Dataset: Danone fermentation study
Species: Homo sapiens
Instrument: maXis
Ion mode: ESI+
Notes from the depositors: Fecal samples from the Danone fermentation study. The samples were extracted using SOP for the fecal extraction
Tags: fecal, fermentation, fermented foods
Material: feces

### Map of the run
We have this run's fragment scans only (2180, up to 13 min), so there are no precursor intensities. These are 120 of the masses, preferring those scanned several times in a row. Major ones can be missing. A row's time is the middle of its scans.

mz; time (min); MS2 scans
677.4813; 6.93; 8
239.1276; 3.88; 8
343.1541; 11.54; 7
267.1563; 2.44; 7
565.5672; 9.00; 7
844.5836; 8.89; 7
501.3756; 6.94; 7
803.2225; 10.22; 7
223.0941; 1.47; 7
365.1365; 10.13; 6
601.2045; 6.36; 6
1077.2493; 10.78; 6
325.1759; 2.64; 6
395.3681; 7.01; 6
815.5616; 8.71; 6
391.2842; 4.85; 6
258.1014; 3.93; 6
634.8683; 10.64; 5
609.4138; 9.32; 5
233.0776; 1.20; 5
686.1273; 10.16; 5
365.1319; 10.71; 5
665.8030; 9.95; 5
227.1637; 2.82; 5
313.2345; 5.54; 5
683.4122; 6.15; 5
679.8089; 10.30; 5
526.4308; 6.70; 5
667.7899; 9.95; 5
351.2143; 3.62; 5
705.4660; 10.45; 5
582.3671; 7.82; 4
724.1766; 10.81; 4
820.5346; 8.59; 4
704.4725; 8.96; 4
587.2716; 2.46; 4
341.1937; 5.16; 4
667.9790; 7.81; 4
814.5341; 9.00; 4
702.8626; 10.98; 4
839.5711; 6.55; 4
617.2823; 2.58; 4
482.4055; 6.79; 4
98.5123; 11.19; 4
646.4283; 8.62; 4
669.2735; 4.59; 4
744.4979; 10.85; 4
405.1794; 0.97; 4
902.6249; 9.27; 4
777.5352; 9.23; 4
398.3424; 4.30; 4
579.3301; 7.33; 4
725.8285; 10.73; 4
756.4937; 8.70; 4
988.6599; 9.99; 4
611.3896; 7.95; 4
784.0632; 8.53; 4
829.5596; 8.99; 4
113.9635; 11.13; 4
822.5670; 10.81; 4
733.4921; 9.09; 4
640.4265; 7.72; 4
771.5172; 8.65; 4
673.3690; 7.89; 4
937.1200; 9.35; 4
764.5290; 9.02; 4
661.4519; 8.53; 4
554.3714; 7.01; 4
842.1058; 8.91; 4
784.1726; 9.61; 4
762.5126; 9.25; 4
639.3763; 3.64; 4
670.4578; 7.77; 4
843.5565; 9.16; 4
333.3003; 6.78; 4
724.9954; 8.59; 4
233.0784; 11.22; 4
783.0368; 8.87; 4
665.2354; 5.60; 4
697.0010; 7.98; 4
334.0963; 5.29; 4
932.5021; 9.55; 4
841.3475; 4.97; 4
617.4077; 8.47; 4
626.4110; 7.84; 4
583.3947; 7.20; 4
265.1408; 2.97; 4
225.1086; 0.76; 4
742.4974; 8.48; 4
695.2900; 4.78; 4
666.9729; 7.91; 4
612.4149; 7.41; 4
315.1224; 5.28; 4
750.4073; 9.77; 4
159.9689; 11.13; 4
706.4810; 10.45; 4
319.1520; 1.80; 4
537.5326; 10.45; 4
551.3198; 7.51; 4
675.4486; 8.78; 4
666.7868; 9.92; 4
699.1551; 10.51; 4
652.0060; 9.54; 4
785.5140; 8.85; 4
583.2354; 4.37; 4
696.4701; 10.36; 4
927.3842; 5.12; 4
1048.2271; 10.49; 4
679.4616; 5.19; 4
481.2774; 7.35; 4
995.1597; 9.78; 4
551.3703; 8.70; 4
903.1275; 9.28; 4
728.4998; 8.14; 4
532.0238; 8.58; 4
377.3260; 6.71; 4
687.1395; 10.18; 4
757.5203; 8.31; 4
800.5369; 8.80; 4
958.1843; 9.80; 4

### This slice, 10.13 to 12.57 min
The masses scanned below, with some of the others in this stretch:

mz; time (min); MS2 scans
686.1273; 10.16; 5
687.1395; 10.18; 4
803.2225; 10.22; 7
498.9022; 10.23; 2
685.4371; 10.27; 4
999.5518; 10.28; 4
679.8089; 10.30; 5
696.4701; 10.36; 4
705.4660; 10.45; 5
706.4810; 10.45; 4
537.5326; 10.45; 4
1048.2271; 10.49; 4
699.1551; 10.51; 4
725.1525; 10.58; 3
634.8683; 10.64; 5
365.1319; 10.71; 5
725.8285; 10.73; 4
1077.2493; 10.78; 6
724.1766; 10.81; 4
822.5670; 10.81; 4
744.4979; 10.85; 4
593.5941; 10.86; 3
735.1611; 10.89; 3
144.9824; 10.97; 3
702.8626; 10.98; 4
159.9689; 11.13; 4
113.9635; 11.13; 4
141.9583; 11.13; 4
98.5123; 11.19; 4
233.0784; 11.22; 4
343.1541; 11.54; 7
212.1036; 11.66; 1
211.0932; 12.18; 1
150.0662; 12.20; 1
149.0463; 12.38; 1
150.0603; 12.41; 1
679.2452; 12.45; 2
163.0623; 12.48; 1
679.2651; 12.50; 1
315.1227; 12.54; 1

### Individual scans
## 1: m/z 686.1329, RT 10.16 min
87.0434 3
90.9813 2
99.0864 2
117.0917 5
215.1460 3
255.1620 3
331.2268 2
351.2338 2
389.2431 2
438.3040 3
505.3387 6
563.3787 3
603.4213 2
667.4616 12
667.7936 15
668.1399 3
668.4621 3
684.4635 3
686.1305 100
Low-mass fragments fit 117.0917 C6H13O2+, 87.0434 C4H7O2+. Formula: undetermined. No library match.

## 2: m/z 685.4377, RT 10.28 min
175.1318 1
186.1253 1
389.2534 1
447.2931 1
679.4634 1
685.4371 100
Best ion formula, uncertain: C42H63NaO4P+. This ion alone may not settle the call.

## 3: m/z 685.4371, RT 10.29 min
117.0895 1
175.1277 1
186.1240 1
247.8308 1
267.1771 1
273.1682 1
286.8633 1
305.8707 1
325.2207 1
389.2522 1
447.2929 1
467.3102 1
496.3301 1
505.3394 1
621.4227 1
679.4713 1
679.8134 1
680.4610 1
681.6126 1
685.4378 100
Best ion formula, uncertain: C42H63NaO4P+. This ion alone may not settle the call.

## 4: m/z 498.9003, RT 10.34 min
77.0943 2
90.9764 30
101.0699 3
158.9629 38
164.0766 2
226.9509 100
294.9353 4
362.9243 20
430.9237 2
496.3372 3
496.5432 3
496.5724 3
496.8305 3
Likely salt cluster ion.

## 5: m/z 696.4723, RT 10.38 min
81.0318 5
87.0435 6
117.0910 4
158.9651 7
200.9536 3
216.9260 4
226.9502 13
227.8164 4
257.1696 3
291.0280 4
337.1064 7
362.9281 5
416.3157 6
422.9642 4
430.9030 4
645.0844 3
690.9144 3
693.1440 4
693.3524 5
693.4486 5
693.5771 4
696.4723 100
Low-mass fragments fit 117.0910 C6H13O2+, 87.0435 C4H7O2+. Formula: undetermined. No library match.

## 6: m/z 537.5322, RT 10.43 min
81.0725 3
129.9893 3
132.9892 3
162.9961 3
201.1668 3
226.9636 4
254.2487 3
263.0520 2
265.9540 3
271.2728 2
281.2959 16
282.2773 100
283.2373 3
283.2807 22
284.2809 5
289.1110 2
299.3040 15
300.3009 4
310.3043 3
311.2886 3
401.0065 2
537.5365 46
Tentatively N-[2-(hexadecanoylamino)ethyl]hexadecanamide, CCCCCCCCCCCCCCCC(=O)NCCNC(=O)CCCCCCCCCCCCCCC or a related isomer (C34H68N2O2, [M+H]+). Likely class: Fatty Acyls.
Peak assignments:
- 281.2959: C18H37N2+
- 282.2773: C18H36NO+
- 299.3040: C18H39N2O+
- 537.5365: C34H69N2O2+ precursor

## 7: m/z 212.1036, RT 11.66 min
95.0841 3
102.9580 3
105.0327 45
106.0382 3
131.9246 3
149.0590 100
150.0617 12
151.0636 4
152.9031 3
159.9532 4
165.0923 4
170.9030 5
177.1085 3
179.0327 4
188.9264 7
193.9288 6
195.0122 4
Candidate ion formulas, none certain: C7H19NO4P+, score 0.20. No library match.

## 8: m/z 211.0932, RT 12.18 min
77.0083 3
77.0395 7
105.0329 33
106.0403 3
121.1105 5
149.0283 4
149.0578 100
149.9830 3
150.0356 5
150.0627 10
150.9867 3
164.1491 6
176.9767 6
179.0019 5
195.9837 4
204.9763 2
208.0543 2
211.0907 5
Best ion formula, uncertain: C9H16NaO4+. This scan alone may not settle the call.
Peak assignments:
- 105.0329: C7H5O+
- 149.0578: C7H10NaO2+ loss of C2H6O2

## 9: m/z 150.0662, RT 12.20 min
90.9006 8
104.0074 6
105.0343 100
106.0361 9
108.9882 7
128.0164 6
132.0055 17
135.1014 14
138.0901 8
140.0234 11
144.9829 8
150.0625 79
Composition C7H8N3O+; not identified further. This scan alone may not settle the call.

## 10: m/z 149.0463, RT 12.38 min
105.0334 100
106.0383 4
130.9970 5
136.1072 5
Best ion formula, uncertain: C6H5N4O+. This scan alone may not settle the call.

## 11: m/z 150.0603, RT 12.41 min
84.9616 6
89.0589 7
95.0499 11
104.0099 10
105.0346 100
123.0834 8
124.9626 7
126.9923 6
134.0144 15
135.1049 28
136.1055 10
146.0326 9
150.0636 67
Best ion formula, uncertain: C7H10NaO2+. The selected precursor is its M+1 isotope peak.

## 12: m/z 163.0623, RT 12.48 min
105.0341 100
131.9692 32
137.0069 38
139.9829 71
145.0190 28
Best ion formula, uncertain: C7H7N4O+. This scan alone may not settle the call.

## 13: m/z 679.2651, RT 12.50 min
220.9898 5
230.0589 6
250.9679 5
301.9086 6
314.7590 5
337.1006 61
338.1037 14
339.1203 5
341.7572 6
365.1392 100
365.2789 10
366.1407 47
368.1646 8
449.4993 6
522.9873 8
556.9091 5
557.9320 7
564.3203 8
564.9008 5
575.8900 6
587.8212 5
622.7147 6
Candidate ion formulas, none certain: C39H39N2O9+, score 0.09. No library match.

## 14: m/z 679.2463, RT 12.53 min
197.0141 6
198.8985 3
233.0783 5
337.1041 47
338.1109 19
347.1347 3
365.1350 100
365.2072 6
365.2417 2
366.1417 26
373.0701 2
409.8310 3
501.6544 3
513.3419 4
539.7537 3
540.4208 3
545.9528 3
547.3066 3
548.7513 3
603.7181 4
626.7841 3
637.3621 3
Best ion formula, uncertain: C35H35N8O5S+. This scan alone may not settle the call.
Ranked candidates for C35H34N8O5S [M+H]+:
- [C-]#[N+]C(=Cc1cc2c(s1)-c1ccc(N(C)CCOC(=O)NCc3ccc(COc4nc(N)nc5nc[nH]c45)cc3)cc1C2(C)C)C(=O)OC, p=0.13
- COC(=O)C(C#N)=Cc1cc2c(s1)-c1ccc(N(C)CCOC(=O)NCc3ccc(COc4nc(N)nc5nc[nH]c45)cc3)cc1C2(C)C, p=0.07
- other, p=0.80

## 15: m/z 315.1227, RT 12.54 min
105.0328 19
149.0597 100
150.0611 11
Likely Diethylene glycol dibenzoate, O=C(OCCOCCOC(=O)c1ccccc1)c1ccccc1 or a close isomer (C18H18O5, [M+H]+).
Ranked candidates for C18H18O5 [M+H]+:
- Diethylene glycol dibenzoate, O=C(OCCOCCOC(=O)c1ccccc1)c1ccccc1, p=0.42
- other, p=0.58
Peak assignments:
- 105.0328: C7H5O+
- 149.0597: C9H9O2+

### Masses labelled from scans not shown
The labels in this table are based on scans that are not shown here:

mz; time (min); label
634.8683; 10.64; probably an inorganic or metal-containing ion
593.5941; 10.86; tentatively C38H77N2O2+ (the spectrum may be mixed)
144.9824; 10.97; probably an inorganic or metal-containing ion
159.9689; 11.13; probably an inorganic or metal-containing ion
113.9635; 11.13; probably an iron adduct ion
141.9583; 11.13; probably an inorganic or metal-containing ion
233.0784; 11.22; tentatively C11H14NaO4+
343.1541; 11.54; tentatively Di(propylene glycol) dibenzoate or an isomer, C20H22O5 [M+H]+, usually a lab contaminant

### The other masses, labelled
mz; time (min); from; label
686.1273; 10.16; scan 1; not assigned
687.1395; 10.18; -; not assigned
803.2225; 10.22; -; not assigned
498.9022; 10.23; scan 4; probably a salt cluster ion
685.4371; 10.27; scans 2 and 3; tentatively C42H63NaO4P+
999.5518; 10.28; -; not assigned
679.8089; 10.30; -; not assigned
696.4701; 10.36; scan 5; not assigned
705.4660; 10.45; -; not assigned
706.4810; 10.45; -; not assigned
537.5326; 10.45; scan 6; tentatively N-[2-(hexadecanoylamino)ethyl]hexadecanamide or an isomer, C34H68N2O2 [M+H]+, usually a lab contaminant
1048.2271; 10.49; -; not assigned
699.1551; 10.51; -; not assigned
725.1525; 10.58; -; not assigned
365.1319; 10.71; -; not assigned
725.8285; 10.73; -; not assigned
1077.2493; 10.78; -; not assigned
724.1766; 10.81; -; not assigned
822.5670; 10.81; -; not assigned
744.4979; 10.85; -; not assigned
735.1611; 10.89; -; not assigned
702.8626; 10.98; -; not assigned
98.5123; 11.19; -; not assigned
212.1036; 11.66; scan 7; not assigned
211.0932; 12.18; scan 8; tentatively C9H16NaO4+
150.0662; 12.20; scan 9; probably C7H8N3O+
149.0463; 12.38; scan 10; tentatively C6H5N4O+
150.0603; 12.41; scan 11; perhaps an isotope peak of C7H10NaO2+
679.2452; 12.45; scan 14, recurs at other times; tentatively C35H35N8O5S+ (perhaps background, or a peak's tail)
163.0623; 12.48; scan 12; tentatively C7H7N4O+
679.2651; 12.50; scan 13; not assigned
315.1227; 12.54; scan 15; likely Diethylene glycol dibenzoate or an isomer, C18H18O5 [M+H]+, usually a lab contaminant